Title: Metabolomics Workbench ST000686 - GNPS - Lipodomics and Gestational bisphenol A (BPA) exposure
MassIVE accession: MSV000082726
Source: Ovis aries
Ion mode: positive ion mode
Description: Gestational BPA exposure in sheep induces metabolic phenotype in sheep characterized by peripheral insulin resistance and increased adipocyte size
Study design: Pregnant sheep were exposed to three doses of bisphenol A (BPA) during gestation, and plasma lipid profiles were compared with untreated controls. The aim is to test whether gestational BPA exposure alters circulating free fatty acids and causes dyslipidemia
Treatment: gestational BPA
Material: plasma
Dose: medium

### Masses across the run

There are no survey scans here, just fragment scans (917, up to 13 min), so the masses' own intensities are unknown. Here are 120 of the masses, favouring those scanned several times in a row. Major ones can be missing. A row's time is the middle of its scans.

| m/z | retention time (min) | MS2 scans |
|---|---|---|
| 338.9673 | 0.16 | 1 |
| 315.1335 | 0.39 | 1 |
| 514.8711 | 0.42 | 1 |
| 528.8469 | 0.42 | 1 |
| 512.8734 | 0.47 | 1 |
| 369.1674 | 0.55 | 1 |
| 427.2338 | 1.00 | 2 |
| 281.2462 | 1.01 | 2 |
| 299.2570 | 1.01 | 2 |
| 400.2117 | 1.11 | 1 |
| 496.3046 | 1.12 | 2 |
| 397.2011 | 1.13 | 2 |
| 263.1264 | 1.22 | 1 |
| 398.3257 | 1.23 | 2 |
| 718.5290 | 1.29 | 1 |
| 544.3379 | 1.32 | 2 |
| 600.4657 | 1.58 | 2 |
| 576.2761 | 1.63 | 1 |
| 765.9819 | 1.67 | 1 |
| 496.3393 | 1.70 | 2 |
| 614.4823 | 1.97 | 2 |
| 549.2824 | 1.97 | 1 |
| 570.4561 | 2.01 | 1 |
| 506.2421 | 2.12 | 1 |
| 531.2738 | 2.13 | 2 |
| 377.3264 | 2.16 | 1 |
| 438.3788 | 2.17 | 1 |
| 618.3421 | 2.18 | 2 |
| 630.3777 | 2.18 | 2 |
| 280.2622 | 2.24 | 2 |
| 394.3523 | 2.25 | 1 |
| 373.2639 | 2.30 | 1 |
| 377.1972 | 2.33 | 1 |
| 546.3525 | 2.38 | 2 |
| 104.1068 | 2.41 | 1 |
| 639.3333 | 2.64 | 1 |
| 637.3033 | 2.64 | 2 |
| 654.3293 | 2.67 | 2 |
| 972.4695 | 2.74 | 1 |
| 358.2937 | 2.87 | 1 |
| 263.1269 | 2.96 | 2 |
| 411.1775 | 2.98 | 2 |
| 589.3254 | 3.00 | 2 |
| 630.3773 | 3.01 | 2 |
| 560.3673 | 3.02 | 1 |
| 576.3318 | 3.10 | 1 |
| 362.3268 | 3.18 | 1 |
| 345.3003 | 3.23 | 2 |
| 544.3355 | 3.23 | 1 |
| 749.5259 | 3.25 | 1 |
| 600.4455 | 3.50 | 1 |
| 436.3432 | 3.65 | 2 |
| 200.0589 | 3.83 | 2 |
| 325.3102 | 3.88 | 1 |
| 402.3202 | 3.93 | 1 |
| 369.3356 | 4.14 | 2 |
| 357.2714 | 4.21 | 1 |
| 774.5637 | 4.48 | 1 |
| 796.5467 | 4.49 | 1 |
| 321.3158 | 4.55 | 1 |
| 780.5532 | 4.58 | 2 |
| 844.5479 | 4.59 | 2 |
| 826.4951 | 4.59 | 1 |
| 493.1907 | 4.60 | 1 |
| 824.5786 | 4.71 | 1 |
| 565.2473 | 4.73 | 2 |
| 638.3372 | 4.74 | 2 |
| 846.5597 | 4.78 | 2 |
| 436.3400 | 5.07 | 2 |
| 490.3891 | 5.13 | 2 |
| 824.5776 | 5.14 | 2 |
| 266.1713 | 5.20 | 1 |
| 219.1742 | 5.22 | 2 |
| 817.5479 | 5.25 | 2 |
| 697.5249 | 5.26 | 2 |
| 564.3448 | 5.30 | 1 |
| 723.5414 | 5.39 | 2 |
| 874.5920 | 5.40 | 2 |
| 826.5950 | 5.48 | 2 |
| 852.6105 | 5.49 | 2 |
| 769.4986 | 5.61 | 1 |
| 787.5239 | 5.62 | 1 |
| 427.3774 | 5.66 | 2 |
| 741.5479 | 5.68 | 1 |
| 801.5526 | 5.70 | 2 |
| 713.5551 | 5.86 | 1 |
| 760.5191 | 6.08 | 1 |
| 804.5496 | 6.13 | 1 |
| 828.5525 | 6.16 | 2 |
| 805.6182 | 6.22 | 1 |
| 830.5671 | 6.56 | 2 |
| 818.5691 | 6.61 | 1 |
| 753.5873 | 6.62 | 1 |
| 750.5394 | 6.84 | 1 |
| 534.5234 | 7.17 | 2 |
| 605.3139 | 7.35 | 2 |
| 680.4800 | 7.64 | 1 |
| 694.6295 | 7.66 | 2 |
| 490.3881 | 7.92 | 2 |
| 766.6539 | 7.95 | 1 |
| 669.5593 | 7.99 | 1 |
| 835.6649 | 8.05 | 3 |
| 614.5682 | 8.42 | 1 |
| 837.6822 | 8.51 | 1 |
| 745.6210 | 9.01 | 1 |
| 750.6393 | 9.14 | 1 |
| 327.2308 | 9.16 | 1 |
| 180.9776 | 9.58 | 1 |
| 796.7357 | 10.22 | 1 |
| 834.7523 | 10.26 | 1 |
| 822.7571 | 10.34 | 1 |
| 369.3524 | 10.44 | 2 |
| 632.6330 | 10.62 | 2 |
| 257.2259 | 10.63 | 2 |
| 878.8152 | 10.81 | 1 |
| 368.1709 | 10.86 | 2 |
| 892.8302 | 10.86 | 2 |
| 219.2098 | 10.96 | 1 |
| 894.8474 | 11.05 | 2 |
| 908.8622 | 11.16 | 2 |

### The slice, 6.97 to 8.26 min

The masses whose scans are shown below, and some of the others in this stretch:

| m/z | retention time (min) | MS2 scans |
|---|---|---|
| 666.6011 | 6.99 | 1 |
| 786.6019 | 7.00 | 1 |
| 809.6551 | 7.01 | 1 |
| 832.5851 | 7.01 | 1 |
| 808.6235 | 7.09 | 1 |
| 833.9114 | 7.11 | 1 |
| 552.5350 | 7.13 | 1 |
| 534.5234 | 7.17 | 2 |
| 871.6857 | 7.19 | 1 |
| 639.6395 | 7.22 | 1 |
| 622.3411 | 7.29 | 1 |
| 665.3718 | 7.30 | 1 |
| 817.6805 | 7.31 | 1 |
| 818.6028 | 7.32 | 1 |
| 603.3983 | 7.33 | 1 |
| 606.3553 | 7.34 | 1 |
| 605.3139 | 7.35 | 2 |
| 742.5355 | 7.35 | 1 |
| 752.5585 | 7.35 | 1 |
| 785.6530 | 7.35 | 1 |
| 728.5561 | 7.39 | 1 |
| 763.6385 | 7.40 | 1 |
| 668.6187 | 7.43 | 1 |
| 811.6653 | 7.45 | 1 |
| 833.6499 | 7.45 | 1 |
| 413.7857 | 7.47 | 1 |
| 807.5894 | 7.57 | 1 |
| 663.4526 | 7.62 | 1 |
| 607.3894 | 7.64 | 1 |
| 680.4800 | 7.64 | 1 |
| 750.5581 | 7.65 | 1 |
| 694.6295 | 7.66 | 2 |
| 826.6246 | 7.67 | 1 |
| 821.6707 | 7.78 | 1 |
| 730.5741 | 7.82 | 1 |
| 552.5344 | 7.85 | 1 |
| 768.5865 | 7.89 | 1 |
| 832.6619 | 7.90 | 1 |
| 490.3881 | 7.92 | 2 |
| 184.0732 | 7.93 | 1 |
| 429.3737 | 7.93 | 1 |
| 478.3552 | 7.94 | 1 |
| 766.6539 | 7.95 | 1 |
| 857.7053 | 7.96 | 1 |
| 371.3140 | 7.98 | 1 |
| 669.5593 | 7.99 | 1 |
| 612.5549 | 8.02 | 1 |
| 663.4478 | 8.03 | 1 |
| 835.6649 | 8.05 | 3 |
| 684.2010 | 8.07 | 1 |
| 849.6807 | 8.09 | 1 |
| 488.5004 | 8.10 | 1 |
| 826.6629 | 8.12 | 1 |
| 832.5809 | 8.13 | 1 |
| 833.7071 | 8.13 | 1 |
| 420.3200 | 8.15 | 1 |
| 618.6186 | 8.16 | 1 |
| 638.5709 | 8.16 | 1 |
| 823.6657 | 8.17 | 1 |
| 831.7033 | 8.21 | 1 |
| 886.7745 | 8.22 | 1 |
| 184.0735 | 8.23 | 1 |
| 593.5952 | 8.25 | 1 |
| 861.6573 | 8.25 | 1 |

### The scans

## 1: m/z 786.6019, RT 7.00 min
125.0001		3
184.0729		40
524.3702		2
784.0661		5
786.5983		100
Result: PC 36:2, C44H84NO8P, [M+H]+; phosphatidylcholine by its class-specific fragments. Only the total of carbons and double bonds is known.
Peak assignments:
- 125.0001 C2H6O4P+
- 184.0729 C5H15NO4P+
- 524.3702 C26H55NO7P+
- 786.5983 C44H85NO8P+ precursor

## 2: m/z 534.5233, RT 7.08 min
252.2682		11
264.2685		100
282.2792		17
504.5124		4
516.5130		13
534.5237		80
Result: The ion is C35H68NO2+. Estimated probability 1.00. Likely class: Sphingolipids.
Peak assignments:
- 252.2682 C17H34N+
- 264.2685 C18H34N+
- 282.2792 C18H36NO+
- 504.5124 C34H66NO+
- 516.5130 C35H66NO+
- 534.5237 C35H68NO2+ precursor

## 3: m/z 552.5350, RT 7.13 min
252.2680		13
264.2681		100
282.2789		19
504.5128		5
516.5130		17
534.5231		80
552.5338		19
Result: Cer 18:1;O2/17:0, C35H69NO3, [M+H]+; ceramide by its class-specific fragments.
Peak assignments:
- 252.2680 C17H34N+
- 264.2681 C18H34N+
- 282.2789 C18H36NO+
- 504.5128 C34H66NO+
- 516.5130 C35H66NO+
- 534.5231 C35H68NO2+
- 552.5338 C35H70NO3+ precursor

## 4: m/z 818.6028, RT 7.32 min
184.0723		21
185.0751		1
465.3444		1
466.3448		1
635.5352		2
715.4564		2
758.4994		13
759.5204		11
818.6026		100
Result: Lipid: PC O-40:7 (C48H84NO7P, [M+H]+).
Peak assignments:
- 184.0723 C5H15NO4P+
- 466.3448 C27H49NO3P+
- 818.6026 C48H85NO7P+ precursor

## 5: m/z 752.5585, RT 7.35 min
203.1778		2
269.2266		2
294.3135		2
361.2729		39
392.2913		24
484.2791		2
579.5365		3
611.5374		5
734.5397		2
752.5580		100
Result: Lipid PE O-38:5 (C43H78NO7P, [M+H]+); chains and positions are not fixed. Estimated probability 0.98.
Peak assignments:
- 203.1778 C15H23+
- 269.2266 C20H29+
- 294.3135 C20H40N+
- 361.2729 C23H37O3+
- 484.2791 C25H43NO6P+
- 611.5374 C41H71O3+
- 752.5580 C43H79NO7P+ precursor

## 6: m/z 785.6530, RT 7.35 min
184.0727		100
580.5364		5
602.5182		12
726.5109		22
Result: Lipid SM 40:2;O2 (C45H89N2O6P, [M+H]+); chains and positions are not fixed. Estimated probability 0.98.
Peak assignments:
- 184.0727 C5H15NO4P+

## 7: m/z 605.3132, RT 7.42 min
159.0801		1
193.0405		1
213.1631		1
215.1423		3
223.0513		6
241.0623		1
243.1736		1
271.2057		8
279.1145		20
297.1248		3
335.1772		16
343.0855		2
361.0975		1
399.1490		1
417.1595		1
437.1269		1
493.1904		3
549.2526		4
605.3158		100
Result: [M+H]+ of Bis (2,4-di-tert-butylphenyl) pentaerythritol diphosphite (C33H50O6P2); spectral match. CC(C)(C)c1ccc(OP2OCC3(CO2)COP(Oc2ccc(C(C)(C)C)cc2C(C)(C)C)OC3)c(C(C)(C)C)c1.
Peak assignments:
- 159.0801 C11H11O+
- 213.1631 C16H21+
- 215.1423 C15H19O+
- 223.0513 C11H12O3P+
- 243.1736 C17H23O+
- 271.2057 C19H27O+
- 335.1772 C19H28O3P+
- 605.3158 C33H51O6P2+ precursor

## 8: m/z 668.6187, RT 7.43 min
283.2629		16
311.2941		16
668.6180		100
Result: Ion formula probably C41H82NO5+.
Peak assignments:
- 283.2629 C18H35O2+
- 311.2941 C20H39O2+
- 668.6180 C41H82NO5+ precursor

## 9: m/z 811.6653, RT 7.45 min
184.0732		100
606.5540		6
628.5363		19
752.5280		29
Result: Lipid SM 42:3;O2 (C47H91N2O6P, [M+H]+); chains and positions are not fixed. Estimated probability 0.96.
Peak assignments:
- 184.0732 C5H15NO4P+
- 606.5540 C35H77NO4P+

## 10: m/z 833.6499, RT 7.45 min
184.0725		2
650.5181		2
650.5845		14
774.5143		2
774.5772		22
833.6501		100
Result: Appears at about the same time as scan 9, and together they fit one molecule, C47H91N2O6P, as [M+H]+ there and [M+Na]+ here. Lipid SM 42:3;O2 (C47H91N2O6P, [M+Na]+); chains and positions are not fixed. Estimated probability 0.96.
Peak assignments:
- 774.5772 C44H82NNaO6P+
- 833.6501 C47H91N2NaO6P+ precursor

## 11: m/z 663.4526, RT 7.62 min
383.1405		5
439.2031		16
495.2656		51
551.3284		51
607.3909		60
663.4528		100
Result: [M+H]+ of Tris(2,4-di-tert-butylphenyl)phosphate (C42H63O4P); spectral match. CC(C)(C)c1ccc(OP(=O)(Oc2ccc(C(C)(C)C)cc2C(C)(C)C)Oc2ccc(C(C)(C)C)cc2C(C)(C)C)c(C(C)(C)C)c1. Belongs to Organic phosphoric acids and derivatives.
Peak assignments:
- 383.1405 C22H24O4P+
- 439.2031 C26H32O4P+
- 495.2656 C30H40O4P+
- 551.3284 C34H48O4P+
- 607.3909 C38H56O4P+
- 663.4528 C42H64O4P+ precursor

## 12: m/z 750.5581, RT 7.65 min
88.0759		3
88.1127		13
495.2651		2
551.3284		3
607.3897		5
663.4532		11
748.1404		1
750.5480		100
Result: Small ions: 88.1127 C5H14N+, 88.0759 C4H10NO+.

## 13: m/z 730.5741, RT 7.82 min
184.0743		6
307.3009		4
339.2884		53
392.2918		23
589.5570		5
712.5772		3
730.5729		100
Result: The ion is C41H81NO7P+. Estimated probability 1.00. Likely class: Glycerophospholipids.
Peak assignments:
- 307.3009 C21H39O+
- 339.2884 C21H39O3+
- 589.5570 C39H73O3+
- 730.5729 C41H81NO7P+ precursor

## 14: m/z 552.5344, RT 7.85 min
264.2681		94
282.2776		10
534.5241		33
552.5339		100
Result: Fragments are those of a ceramide. Mass fits Cer 18:1;O2/17:0, C35H69NO3, as [M+H]+.
Peak assignments:
- 264.2681 C18H34N+
- 282.2776 C18H36NO+
- 534.5241 C35H68NO2+
- 552.5339 C35H70NO3+ precursor

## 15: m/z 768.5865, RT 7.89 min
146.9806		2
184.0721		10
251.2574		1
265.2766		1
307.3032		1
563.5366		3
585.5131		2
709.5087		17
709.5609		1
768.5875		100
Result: Ion formula probably C42H84NNaO7P+. Estimated probability 0.72. Likely class: Glycerophospholipids.
Peak assignments:
- 146.9806 C2H5NaO4P+
- 709.5087 C39H75NaO7P+
- 768.5875 C42H84NNaO7P+ precursor

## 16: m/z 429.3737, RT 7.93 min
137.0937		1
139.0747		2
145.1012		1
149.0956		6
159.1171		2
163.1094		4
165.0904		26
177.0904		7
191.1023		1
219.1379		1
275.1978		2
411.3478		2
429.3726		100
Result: The ion is C29H49O2+. Estimated probability 0.98. Likely class: Prenol lipids.
Possible structures for C29H48O2 [M+H]+ (probability):
- Cc1c(C)c2c(c(C)c1O)CCC(C)(C=CCC(C)CCCC(C)CCCC(C)C)O2: 26%
- none of these: 74%
Peak assignments:
- 139.0747 C8H11O2+
- 145.1012 C11H13+
- 149.0956 C10H13O+
- 159.1171 C12H15+
- 165.0904 C10H13O2+
- 177.0904 C11H13O2+
- 219.1379 C14H19O2+
- 429.3726 C29H49O2+ precursor

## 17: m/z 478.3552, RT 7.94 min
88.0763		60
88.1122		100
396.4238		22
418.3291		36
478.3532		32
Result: Small ions: 88.1122 C5H14N+, 88.0763 C4H10NO+. Formula candidates: C28H48NO5+ 0.22.

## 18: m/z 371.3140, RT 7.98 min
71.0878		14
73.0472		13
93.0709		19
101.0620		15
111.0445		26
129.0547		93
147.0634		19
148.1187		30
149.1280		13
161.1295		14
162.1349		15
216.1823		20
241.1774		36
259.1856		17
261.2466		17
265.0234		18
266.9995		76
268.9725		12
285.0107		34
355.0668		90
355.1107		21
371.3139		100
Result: Likely formula C22H42O4 ([M+H]+, ion C22H43O4+).

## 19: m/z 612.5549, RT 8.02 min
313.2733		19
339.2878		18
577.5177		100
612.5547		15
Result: Likely formula C37H70O5 ([M+NH4]+, ion C37H74NO5+). Estimated probability 0.93. Likely class: Glycerolipids.
Peak assignments:
- 313.2733 C19H37O3+
- 339.2878 C21H39O3+
- 577.5177 C37H69O4+
- 612.5547 C37H74NO5+ precursor

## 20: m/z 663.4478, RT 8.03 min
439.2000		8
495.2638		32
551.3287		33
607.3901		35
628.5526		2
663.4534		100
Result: Tris(2,4-di-tert-butylphenyl)phosphate, CC(C)(C)c1ccc(OP(=O)(Oc2ccc(C(C)(C)C)cc2C(C)(C)C)Oc2ccc(C(C)(C)C)cc2C(C)(C)C)c(C(C)(C)C)c1 or a close isomer (C42H63O4P, [M+H]+). Estimated probability 0.94. Likely class: Organic phosphoric acids and derivatives.
Possible structures for C42H63O4P [M+H]+ (probability):
- Tris(2,4-di-tert-butylphenyl)phosphate, CC(C)(C)c1ccc(OP(=O)(Oc2ccc(C(C)(C)C)cc2C(C)(C)C)Oc2ccc(C(C)(C)C)cc2C(C)(C)C)c(C(C)(C)C)c1: 47%
- none of these: 53%
Peak assignments:
- 439.2000 C26H32O4P+
- 495.2638 C30H40O4P+
- 551.3287 C34H48O4P+
- 607.3901 C38H56O4P+
- 663.4534 C42H64O4P+ precursor

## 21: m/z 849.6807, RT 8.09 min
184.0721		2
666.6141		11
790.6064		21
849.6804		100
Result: Lipid SM 43:2;O2 (C48H95N2O6P, [M+Na]+); chains and positions are not fixed. Estimated probability 0.99.
Peak assignments:
- 790.6064 C45H86NNaO6P+
- 849.6804 C48H95N2NaO6P+ precursor

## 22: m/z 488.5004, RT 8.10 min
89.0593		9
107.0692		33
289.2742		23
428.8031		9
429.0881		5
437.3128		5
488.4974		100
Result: Small ions: 107.0692 C4H11O3+, 89.0593 C4H9O2+. Often a marker: 89.0593 (polyethylene glycol unit); isomers are possible.

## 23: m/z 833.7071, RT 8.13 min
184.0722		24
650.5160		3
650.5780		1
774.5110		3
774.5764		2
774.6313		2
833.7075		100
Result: Likely formula C47H97N2O7P ([M+H]+, ion C47H98N2O7P+). Estimated probability 0.91.
Peak assignments:
- 184.0722 C5H15NO4P+
- 774.6313 C44H89NO7P+
- 833.7075 C47H98N2O7P+ precursor

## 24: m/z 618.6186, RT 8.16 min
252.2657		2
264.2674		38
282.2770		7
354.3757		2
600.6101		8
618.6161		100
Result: Fragments are those of a ceramide. Mass fits Cer 18:1;O2/23:0, C41H81NO3, as [M+H-H2O]+.
Peak assignments:
- 264.2674 C18H34N+
- 282.2770 C18H36NO+
- 600.6101 C41H78NO+
- 618.6161 C41H80NO2+ precursor

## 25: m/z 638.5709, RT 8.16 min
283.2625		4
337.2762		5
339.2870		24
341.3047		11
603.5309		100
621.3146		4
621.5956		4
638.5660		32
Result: [M+NH4]+ of DG 36:2, C39H72O5 (rule-based lipid annotation). Only the total of carbons and double bonds is known.
Peak assignments:
- 283.2625 C18H35O2+
- 339.2870 C21H39O3+
- 341.3047 C21H41O3+
- 603.5309 C39H71O4+
- 638.5660 C39H76NO5+ precursor

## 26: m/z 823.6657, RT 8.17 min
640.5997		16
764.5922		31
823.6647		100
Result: Lipid SM 41:1;O2 (C46H93N2O6P, [M+Na]+); chains and positions are not fixed. Estimated probability 0.95.
Peak assignments:
- 764.5922 C43H84NNaO6P+
- 823.6647 C46H93N2NaO6P+ precursor

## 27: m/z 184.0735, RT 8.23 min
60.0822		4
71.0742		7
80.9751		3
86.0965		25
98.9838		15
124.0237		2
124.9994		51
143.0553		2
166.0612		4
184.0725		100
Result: The ion is C5H15NO4P+. Estimated probability 1.00.
Peak assignments:
- 86.0965 C5H12N+
- 98.9838 H4O4P+
- 124.9994 C2H6O4P+
- 166.0612 C5H13NO3P+
- 184.0725 C5H15NO4P+ precursor

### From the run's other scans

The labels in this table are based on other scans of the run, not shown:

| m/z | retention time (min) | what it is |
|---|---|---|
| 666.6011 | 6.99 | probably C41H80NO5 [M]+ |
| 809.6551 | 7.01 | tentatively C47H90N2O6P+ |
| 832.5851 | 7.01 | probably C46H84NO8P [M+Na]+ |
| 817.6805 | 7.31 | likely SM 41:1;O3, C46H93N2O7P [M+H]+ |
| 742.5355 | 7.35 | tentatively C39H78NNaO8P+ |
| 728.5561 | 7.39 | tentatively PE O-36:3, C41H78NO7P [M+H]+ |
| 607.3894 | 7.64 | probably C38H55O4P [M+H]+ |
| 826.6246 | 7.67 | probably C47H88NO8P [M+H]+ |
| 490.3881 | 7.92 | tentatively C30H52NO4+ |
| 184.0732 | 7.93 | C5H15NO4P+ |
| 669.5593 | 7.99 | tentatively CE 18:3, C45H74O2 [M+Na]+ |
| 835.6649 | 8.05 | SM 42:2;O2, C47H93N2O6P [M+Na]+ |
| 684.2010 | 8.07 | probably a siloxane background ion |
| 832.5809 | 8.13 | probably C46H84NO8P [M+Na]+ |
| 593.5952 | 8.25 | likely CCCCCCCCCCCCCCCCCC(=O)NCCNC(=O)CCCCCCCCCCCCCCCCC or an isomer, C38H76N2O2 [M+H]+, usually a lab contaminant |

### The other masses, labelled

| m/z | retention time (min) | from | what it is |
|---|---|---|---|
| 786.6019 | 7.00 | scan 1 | PC 36:2, C44H84NO8P [M+H]+ |
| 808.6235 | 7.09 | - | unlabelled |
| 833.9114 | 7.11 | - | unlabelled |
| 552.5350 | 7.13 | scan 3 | Cer 18:1;O2/17:0, C35H69NO3 [M+H]+ |
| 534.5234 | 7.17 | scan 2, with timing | probably [M+H-H2O]+ of the molecule that gives 552.5350 (Cer 18:1;O2/17:0) |
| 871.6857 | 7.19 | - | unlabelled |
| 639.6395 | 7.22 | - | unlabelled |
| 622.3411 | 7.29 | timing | probably [M+NH4]+ of the molecule that gives 605.3139 (C33H50O6P2), usually a lab contaminant |
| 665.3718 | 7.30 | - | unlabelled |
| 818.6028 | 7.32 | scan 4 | PC O-40:7, C48H84NO7P [M+H]+ |
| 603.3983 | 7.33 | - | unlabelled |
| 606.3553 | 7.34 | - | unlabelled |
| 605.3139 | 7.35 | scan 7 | putatively Bis (2,4-di-tert-butylphenyl) pentaerythritol diphosphite, C33H50O6P2 [M+H]+, usually a lab contaminant |
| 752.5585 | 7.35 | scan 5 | PE O-38:5, C43H78NO7P [M+H]+ |
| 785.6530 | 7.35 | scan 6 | SM 40:2;O2, C45H89N2O6P [M+H]+ |
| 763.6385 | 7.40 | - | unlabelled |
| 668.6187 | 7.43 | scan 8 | tentatively C41H82NO5+ |
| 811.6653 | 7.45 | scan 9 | SM 42:3;O2, C47H91N2O6P [M+H]+ |
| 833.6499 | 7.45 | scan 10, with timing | probably [M+Na]+ of the molecule that gives 811.6653 (SM 42:3;O2) |
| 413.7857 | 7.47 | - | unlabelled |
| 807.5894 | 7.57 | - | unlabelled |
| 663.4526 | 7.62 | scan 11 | putatively Tris(2,4-di-tert-butylphenyl)phosphate, C42H63O4P [M+H]+, usually a lab contaminant |
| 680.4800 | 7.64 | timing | probably [M+NH4]+ of the molecule that gives 663.4526 (putatively Tris(2,4-di-tert-butylphenyl)phosphate), usually a lab contaminant |
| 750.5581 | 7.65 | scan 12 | unlabelled |
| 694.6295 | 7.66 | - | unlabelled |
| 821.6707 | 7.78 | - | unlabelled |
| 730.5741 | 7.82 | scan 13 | C41H81NO7P+ |
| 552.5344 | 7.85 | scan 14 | Cer 18:1;O2/17:0, C35H69NO3 [M+H]+ |
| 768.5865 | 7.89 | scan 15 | tentatively C42H84NNaO7P+ |
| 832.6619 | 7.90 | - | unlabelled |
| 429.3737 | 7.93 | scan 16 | C29H49O2+ |
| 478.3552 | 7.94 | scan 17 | unlabelled |
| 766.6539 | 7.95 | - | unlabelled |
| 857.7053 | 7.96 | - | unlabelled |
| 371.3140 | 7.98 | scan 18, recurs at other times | probably C22H42O4 [M+H]+ (perhaps background, or a peak's tail) |
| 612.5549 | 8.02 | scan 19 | probably C37H70O5 [M+NH4]+ |
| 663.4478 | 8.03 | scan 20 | Tris(2,4-di-tert-butylphenyl)phosphate or an isomer, C42H63O4P [M+H]+, usually a lab contaminant |
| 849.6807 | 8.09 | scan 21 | SM 43:2;O2, C48H95N2O6P [M+Na]+ |
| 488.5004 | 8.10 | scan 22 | unlabelled |
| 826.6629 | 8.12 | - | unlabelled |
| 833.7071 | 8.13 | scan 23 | probably C47H97N2O7P [M+H]+ |
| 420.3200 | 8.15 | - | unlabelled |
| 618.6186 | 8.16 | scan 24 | Cer 18:1;O2/23:0, C41H81NO3 [M+H-H2O]+ |
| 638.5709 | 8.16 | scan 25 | DG 36:2, C39H72O5 [M+NH4]+ |
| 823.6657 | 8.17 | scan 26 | SM 41:1;O2, C46H93N2O6P [M+Na]+ |
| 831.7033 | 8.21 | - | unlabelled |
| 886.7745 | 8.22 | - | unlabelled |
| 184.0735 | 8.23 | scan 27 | C5H15NO4P+ |
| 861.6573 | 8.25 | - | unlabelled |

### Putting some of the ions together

- At 7.13 min, 2 masses probably come from one molecule, Cer 18:1;O2/17:0 (C35H69NO3): 552.5350 [M+H]+ and 534.5234 [M+H-H2O]+.
- At 7.35 min, 2 masses probably come from one molecule, putatively Bis (2,4-di-tert-butylphenyl) pentaerythritol diphosphite (C33H50O6P2), usually a lab contaminant: 605.3139 [M+H]+ and 622.3411 [M+NH4]+.
- At 7.45 min, 2 masses probably come from one molecule, SM 42:3;O2 (C47H91N2O6P): 811.6653 [M+H]+ and 833.6499 [M+Na]+.
- At 7.62 min, 2 masses probably come from one molecule, putatively Tris(2,4-di-tert-butylphenyl)phosphate (C42H63O4P), usually a lab contaminant: 663.4526 [M+H]+ and 680.4800 [M+NH4]+.